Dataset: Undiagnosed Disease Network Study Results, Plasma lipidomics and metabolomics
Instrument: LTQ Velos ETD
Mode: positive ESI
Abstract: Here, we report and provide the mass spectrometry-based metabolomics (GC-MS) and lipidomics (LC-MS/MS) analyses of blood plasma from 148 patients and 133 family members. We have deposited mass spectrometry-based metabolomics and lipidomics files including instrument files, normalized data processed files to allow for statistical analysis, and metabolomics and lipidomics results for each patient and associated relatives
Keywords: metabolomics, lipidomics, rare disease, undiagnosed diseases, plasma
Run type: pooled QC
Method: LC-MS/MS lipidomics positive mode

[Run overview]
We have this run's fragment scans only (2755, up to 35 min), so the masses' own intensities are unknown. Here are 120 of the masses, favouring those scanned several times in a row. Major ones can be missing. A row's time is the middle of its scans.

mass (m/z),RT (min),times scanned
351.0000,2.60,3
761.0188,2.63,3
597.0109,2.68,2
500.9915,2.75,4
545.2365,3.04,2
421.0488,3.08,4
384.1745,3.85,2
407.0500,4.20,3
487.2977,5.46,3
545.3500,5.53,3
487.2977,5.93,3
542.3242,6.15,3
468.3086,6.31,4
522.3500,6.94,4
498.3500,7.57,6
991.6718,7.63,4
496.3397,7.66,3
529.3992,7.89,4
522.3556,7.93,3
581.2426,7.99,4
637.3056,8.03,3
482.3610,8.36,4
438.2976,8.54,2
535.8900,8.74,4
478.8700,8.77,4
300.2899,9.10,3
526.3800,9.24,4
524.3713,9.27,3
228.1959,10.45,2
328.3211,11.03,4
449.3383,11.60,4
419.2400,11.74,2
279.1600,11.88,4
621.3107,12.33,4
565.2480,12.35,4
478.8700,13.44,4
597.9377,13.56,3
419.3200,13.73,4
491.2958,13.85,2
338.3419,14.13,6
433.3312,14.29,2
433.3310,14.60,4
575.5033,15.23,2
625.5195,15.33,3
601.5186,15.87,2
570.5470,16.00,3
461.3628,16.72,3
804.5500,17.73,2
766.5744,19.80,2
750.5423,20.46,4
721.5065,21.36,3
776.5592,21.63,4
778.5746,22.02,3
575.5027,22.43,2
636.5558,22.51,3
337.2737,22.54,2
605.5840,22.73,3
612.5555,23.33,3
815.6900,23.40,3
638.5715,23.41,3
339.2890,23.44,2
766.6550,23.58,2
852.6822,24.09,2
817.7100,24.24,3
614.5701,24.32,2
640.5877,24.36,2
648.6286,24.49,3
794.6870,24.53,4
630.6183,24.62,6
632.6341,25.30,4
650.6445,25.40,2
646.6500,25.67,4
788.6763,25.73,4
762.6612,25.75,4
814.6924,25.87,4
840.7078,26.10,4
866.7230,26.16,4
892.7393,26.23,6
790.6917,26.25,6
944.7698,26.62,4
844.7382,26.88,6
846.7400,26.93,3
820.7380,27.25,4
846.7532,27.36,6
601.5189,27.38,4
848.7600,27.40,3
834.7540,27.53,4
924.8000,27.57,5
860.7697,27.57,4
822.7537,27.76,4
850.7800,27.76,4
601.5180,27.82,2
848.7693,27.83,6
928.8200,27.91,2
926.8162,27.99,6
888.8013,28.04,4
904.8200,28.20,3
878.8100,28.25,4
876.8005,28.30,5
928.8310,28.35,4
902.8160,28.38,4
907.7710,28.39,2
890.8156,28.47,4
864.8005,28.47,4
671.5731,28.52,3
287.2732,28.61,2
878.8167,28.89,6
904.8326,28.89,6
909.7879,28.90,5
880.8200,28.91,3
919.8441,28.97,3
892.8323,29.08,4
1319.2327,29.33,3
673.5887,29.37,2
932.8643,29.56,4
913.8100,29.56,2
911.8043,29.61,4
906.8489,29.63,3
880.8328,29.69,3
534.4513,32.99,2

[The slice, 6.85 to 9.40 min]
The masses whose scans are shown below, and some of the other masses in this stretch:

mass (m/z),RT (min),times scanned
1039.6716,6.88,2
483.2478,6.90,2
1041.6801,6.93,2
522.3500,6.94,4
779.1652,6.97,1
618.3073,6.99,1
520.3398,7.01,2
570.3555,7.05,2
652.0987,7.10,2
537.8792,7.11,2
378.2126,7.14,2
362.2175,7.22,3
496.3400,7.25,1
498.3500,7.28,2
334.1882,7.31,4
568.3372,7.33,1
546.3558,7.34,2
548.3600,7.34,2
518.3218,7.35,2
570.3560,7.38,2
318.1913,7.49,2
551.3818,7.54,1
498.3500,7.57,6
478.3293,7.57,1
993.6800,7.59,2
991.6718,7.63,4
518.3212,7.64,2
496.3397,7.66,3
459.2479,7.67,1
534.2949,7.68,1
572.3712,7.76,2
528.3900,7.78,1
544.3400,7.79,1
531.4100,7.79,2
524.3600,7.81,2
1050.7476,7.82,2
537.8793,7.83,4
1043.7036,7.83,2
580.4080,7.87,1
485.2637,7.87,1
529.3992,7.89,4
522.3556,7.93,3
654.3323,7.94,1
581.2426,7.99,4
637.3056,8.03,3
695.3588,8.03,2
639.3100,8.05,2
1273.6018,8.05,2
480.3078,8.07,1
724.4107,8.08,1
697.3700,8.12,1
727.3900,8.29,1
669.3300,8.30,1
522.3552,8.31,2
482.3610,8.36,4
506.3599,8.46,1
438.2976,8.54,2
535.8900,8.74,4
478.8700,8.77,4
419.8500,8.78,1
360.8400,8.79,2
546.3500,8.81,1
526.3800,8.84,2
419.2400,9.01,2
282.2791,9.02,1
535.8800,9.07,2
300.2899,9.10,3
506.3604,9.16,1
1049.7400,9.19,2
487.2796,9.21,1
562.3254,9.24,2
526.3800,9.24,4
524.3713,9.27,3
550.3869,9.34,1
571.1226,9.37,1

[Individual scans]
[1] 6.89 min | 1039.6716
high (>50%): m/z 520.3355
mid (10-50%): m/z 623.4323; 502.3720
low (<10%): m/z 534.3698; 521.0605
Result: Best ion formula, uncertain: C52H101N2O14P2+. This scan alone may not settle the call. Some main peaks are unassigned, so the spectrum may be mixed.

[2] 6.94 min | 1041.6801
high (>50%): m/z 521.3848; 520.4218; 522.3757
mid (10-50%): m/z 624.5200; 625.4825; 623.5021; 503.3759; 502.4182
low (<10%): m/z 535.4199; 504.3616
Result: Best ion formula, uncertain: C52H101N2O14P2+. What was isolated is the M+2 isotope of that ion.

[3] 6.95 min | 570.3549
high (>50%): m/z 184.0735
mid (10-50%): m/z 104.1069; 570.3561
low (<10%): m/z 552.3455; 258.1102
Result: Lipid: LPC 22:5 (C30H52NO7P, [M+H]+).
Peak assignments: 104.1069 = C5H14NO+ | 184.0735 = C5H15NO4P+ | 552.3455 = C30H51NO6P+ (loss of H2O) | 570.3561 = C30H53NO7P+ precursor

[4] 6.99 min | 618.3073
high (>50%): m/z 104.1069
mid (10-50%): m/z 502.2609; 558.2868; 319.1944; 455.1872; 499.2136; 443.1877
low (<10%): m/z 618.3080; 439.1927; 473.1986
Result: Mass differences fit C2H4O2 to 558.2868. By mass alone: 104.1069 C5H14NO+.

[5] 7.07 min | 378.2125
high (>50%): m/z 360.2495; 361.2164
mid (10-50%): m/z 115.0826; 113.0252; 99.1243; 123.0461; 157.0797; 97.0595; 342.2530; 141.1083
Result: Best ion formula, uncertain: C17H32NO8+. This scan alone may not settle the call.

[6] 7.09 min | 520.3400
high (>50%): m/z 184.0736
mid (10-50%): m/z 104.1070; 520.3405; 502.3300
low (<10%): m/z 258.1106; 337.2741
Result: [M+H]+ of LPC 18:2, C26H50NO7P (rule-based lipid annotation).
Peak assignments: 104.1070 = C5H14NO+ | 184.0736 = C5H15NO4P+ | 502.3300 = C26H49NO6P+ (loss of H2O) | 520.3405 = C26H51NO7P+ precursor

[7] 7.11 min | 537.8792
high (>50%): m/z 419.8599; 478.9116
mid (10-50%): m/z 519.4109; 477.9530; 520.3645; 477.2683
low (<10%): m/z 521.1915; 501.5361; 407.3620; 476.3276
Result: Reads as inorganic or metal-containing ion. This scan alone may not settle the call. Estimated probability 0.78.

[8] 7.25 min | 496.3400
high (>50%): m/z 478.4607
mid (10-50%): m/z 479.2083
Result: Best ion formula, uncertain: C24H51NO7P+. This scan alone may not settle the call. Some main peaks are unassigned, so the spectrum may be mixed.

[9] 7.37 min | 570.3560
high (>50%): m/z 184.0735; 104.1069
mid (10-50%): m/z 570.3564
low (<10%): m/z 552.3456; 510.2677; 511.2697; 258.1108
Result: Fragments are those of a lysophosphatidylcholine. Mass fits LPC 22:5, C30H52NO7P, as [M+H]+.
Peak assignments: 104.1069 = C5H14NO+ | 184.0735 = C5H15NO4P+ | 552.3456 = C30H51NO6P+ (loss of H2O) | 570.3564 = C30H53NO7P+ precursor

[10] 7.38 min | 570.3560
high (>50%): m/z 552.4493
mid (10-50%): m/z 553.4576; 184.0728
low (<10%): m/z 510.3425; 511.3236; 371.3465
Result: Composition C30H53NO7P+; not identified further. This scan alone may not settle the call. Some main peaks are unassigned, so the spectrum may be mixed.

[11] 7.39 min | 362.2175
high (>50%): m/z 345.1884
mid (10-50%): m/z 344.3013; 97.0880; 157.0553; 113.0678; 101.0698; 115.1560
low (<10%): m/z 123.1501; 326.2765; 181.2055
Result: Composition C17H32NO7+; not identified further. This scan alone may not settle the call.

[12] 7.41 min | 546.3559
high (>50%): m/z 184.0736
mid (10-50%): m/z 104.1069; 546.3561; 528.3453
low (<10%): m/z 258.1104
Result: LPC 20:3, C28H52NO7P, [M+H]+; lysophosphatidylcholine by its class-specific fragments.
Peak assignments: 104.1069 = C5H14NO+ | 184.0736 = C5H15NO4P+ | 528.3453 = C28H51NO6P+ (loss of H2O) | 546.3561 = C28H53NO7P+ precursor

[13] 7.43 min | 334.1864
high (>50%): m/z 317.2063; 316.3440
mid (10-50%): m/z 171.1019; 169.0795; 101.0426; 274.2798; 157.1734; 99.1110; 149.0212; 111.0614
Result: Best ion formula, uncertain: C15H28NO7+. This scan alone may not settle the call.

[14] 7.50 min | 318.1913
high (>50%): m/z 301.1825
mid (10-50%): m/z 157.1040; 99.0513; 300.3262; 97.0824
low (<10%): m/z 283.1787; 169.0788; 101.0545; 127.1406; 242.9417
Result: Composition C15H28NO6+; not identified further. This scan alone may not settle the call. Some main peaks are unassigned, so the spectrum may be mixed.

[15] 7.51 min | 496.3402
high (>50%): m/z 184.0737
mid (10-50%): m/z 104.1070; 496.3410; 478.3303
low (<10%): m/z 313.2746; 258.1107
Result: LPC 16:0, C24H50NO7P, [M+H]+; lysophosphatidylcholine by its class-specific fragments.
Peak assignments: 104.1070 = C5H14NO+ | 184.0737 = C5H15NO4P+ | 313.2746 = C19H37O3+ | 478.3303 = C24H49NO6P+ (loss of H2O) | 496.3410 = C24H51NO7P+ precursor

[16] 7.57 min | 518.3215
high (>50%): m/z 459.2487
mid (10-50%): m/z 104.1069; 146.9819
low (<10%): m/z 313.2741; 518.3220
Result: Comes out with scan 15, and the two masses fit one molecule, C24H50NO7P, as [M+H]+ there and [M+Na]+ here. Likely the lipid LPC 16:0 (C24H50NO7P, [M+Na]+). Estimated probability 0.73.
Peak assignments: 104.1069 = C5H14NO+ | 146.9819 = C2H5NaO4P+ | 313.2741 = C19H37O3+ | 459.2487 = C21H41NaO7P+ (loss of C3H9N) | 518.3220 = C24H50NNaO7P+ precursor

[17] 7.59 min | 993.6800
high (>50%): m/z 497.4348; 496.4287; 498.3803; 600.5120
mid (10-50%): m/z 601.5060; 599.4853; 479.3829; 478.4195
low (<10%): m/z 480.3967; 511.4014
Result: Best ion formula, uncertain: C48H101N2O14P2+. What was isolated is the M+2 isotope of that ion. Estimated probability 0.81.

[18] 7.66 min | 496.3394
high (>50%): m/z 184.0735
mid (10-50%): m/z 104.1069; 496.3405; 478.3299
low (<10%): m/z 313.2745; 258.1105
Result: [M+H]+ of LPC 16:0, C24H50NO7P (rule-based lipid annotation).
Peak assignments: 104.1069 = C5H14NO+ | 184.0735 = C5H15NO4P+ | 478.3299 = C24H49NO6P+ (loss of H2O) | 496.3405 = C24H51NO7P+ precursor

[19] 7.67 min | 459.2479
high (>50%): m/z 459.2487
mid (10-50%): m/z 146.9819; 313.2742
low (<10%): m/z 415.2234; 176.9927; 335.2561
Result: Tentatively C=COP(=O)(O)OCC(O)COC(=O)CCCCCCCCCCCCCCC or a related isomer (C21H41O7P, [M+Na]+). Estimated probability 0.51.
Peak assignments: 146.9819 = C2H5NaO4P+ | 313.2742 = C19H37O3+ | 459.2487 = C21H41NaO7P+ precursor
Structure candidates for C21H41O7P [M+Na]+, most likely first: C=COP(=O)(O)OCC(O)COC(=O)CCCCCCCCCCCCCCC 25% | CCCCCCCCCCCCCCCC(=O)OCC(O)COP1(=O)OCCO1 (in silico) 10% | something else 65%

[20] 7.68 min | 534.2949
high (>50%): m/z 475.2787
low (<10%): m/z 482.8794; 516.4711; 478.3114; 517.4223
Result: Appears at about the same time as scan 15, and the two masses fit one molecule, C24H50NO7P, as [M+H]+ there and [M+K]+ here. The ion is then C24H50KNO7P+.

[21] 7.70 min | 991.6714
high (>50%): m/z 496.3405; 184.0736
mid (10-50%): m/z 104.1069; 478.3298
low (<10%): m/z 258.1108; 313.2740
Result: Elutes with scan 15, and the two masses fit one molecule, C24H50NO7P, as [M+H]+ there and [2M+H]+ here. That would make the ion C48H101N2O14P2+.
Peak assignments: 104.1069 = C5H14NO+ | 184.0736 = C5H15NO4P+

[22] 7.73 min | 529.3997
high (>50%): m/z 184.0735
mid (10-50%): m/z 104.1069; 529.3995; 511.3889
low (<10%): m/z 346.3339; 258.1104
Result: Formula only (level 4): ion C32H53N2O4+; adduct uncertain.
Peak assignments: 104.1069 = C5H14NO+ | 511.3889 = C32H51N2O3+ (loss of H2O) | 529.3995 = C32H53N2O4+ precursor

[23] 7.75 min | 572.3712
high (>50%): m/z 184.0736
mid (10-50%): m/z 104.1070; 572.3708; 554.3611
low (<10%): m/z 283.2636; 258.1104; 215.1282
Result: Lipid: LPC 22:4 (C30H54NO7P, [M+H]+).
Peak assignments: 104.1070 = C5H14NO+ | 184.0736 = C5H15NO4P+ | 554.3611 = C30H53NO6P+ (loss of H2O) | 572.3708 = C30H55NO7P+ precursor

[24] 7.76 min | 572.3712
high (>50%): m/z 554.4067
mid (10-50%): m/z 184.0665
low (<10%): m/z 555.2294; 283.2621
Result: Composition C30H55NO7P+; not identified further. This scan alone may not settle the call. Some main peaks are unassigned, so the spectrum may be mixed.

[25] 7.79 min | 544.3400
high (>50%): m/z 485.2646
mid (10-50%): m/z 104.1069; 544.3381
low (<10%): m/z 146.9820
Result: Likely the lipid LPC 20:4 (C28H50NO7P, [M+H]+). Estimated probability 0.87.
Peak assignments: 104.1069 = C5H14NO+ | 485.2646 = C25H42O7P+ (loss of C3H9N) | 544.3381 = C28H51NO7P+ precursor

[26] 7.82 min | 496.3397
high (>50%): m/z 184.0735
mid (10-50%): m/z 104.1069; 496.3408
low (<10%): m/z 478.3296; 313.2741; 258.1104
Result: LPC 16:0, C24H50NO7P, [M+H]+; lysophosphatidylcholine by its class-specific fragments.
Peak assignments: 104.1069 = C5H14NO+ | 184.0735 = C5H15NO4P+ | 313.2741 = C19H37O3+ | 478.3296 = C24H49NO6P+ (loss of H2O) | 496.3408 = C24H51NO7P+ precursor

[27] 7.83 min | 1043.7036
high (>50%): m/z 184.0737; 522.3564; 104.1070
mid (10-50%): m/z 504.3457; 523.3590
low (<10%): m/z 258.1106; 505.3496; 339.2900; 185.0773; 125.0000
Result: Composition C52H105N2O14P2+; not identified further. Estimated probability 0.99.
Peak assignments: 104.1070 = C5H14NO+ | 184.0737 = C5H15NO4P+

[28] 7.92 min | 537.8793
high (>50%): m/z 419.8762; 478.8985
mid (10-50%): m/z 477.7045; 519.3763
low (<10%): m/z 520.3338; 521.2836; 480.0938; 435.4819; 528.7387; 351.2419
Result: Reads as inorganic or metal-containing ion. This scan alone may not settle the call. Estimated probability 0.78.

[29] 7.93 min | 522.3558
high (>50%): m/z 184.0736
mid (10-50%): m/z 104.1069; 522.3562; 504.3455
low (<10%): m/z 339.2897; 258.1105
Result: LPC 18:1, C26H52NO7P, [M+H]+; lysophosphatidylcholine by its class-specific fragments.
Peak assignments: 104.1069 = C5H14NO+ | 184.0736 = C5H15NO4P+ | 504.3455 = C26H51NO6P+ (loss of H2O) | 522.3562 = C26H53NO7P+ precursor

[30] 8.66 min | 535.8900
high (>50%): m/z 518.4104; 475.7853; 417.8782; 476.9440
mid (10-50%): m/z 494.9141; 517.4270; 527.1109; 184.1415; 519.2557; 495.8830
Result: Reads as inorganic or metal-containing ion. This scan alone may not settle the call. Estimated probability 0.78.

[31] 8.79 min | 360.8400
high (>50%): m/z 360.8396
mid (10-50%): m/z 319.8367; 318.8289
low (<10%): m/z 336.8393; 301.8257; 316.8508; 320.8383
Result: Reads as inorganic or metal-containing ion. Estimated probability 0.80.

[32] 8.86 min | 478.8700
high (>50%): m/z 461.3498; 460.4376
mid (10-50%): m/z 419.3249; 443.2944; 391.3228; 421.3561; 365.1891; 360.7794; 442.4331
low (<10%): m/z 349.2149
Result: Reads as inorganic or metal-containing ion. This scan alone may not settle the call. Estimated probability 0.78.

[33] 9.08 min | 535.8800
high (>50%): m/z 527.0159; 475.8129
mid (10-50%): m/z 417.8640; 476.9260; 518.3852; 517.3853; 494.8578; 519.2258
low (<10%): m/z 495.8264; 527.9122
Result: Reads as inorganic or metal-containing ion. This scan alone may not settle the call. Estimated probability 0.78.

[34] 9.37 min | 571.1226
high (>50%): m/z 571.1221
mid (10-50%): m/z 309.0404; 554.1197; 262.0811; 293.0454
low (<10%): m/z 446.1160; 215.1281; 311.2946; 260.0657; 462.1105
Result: Best ion formula, uncertain: C36H27OS3+. Estimated probability 0.61.
Peak assignments: 260.0657 = C18H12S+• | 262.0811 = C18H14S+• | 293.0454 = C18H13S2+ | 309.0404 = C18H13OS2+ | 446.1160 = C30H22S2+• | 462.1105 = C30H22OS2+• | 554.1197 = C36H26S3+• | 571.1221 = C36H27OS3+ precursor
Structure candidates for C36H26OS3 [M+H]+, most likely first: O=S(c1ccc(-c2ccc(Sc3ccccc3)cc2)cc1)c1ccc(-c2ccc(Sc3ccccc3)cc2)cc1 (in silico) 15% | something else 85%

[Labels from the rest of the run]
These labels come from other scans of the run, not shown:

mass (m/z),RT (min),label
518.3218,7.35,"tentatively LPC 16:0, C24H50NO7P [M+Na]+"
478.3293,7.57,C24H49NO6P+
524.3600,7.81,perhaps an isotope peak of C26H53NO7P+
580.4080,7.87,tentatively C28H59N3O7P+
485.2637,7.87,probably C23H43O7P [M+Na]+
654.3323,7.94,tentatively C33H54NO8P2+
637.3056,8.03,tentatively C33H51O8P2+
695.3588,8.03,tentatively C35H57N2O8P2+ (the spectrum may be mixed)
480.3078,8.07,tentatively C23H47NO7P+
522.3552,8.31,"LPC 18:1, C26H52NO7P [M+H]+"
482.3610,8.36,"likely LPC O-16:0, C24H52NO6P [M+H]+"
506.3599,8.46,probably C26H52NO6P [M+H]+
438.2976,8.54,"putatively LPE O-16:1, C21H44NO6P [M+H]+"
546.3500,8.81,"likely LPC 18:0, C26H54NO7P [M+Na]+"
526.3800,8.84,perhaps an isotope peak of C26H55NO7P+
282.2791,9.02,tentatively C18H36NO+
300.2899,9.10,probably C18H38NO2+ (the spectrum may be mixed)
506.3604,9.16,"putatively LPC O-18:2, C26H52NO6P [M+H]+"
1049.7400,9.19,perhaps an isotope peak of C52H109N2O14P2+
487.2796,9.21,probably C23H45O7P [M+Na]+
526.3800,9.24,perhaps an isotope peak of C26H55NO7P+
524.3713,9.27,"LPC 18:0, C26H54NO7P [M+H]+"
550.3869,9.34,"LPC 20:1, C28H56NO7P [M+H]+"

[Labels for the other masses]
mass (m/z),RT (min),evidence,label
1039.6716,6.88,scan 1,tentatively C52H101N2O14P2+ (the spectrum may be mixed)
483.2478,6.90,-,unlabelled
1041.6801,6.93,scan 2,perhaps an isotope peak of C52H101N2O14P2+
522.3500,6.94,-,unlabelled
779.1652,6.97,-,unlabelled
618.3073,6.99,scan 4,unlabelled
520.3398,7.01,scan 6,"LPC 18:2, C26H50NO7P [M+H]+"
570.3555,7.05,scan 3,"LPC 22:5, C30H52NO7P [M+H]+"
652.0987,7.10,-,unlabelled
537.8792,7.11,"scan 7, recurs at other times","probably an inorganic or metal-containing ion (perhaps background, or a peak's tail)"
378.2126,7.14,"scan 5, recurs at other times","tentatively C17H32NO8+ (perhaps background, or a peak's tail)"
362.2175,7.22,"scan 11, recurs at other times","probably C17H32NO7+ (perhaps background, or a peak's tail)"
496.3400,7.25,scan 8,tentatively C24H51NO7P+ (the spectrum may be mixed)
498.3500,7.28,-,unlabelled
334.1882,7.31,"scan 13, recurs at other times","tentatively C15H28NO7+ (perhaps background, or a peak's tail)"
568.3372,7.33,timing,probably [M+Na]+ of the molecule that gives 546.3558 (LPC 20:3)
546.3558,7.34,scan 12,"LPC 20:3, C28H52NO7P [M+H]+"
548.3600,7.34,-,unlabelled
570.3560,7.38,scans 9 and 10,"LPC 22:5, C30H52NO7P [M+H]+"
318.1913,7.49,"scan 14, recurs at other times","probably C15H28NO6+ (the spectrum may be mixed) (perhaps background, or a peak's tail)"
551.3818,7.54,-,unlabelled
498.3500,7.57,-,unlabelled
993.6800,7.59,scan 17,perhaps an isotope peak of C48H101N2O14P2+
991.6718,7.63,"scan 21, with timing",probably [2M+H]+ of the molecule that gives 496.3397 (LPC 16:0)
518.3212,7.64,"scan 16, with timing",probably [M+Na]+ of the molecule that gives 496.3397 (LPC 16:0)
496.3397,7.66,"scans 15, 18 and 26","LPC 16:0, C24H50NO7P [M+H]+"
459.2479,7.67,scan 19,"tentatively C=COP(=O)(O)OCC(O)COC(=O)CCCCCCCCCCCCCCC or an isomer, C21H41O7P [M+Na]+"
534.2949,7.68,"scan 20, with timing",probably [M+K]+ of the molecule that gives 496.3397 (LPC 16:0)
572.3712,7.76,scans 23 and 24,"LPC 22:4, C30H54NO7P [M+H]+"
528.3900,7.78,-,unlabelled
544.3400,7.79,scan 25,"likely LPC 20:4, C28H50NO7P [M+H]+"
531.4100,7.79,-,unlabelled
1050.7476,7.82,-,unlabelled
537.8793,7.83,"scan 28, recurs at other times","probably an inorganic or metal-containing ion (perhaps background, or a peak's tail)"
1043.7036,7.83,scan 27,C52H105N2O14P2+
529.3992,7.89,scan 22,C32H53N2O4+
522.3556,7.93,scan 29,"LPC 18:1, C26H52NO7P [M+H]+"
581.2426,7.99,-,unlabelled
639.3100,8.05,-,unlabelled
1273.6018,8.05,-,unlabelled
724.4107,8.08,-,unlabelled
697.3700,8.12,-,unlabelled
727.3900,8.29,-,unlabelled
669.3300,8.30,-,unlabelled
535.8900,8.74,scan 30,probably an inorganic or metal-containing ion
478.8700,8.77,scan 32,probably an inorganic or metal-containing ion
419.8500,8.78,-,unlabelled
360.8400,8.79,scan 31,probably an inorganic or metal-containing ion
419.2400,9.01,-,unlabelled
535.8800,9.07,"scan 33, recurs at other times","probably an inorganic or metal-containing ion (perhaps background, or a peak's tail)"
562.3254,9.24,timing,probably [M+K]+ of the molecule that gives 524.3713 (LPC 18:0)
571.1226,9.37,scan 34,tentatively C36H27OS3+

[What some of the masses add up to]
- At 7.34 min, 2 masses probably come from one molecule, LPC 20:3 (C28H52NO7P): 546.3558 [M+H]+ and 568.3372 [M+Na]+.
- At 7.66 min, 4 masses probably come from one molecule, LPC 16:0 (C24H50NO7P): 496.3397 [M+H]+, 518.3212 [M+Na]+, 534.2949 [M+K]+ and 991.6718 [2M+H]+.
- At 9.27 min, 2 masses probably come from one molecule, LPC 18:0 (C26H54NO7P): 524.3713 [M+H]+ and 562.3254 [M+K]+.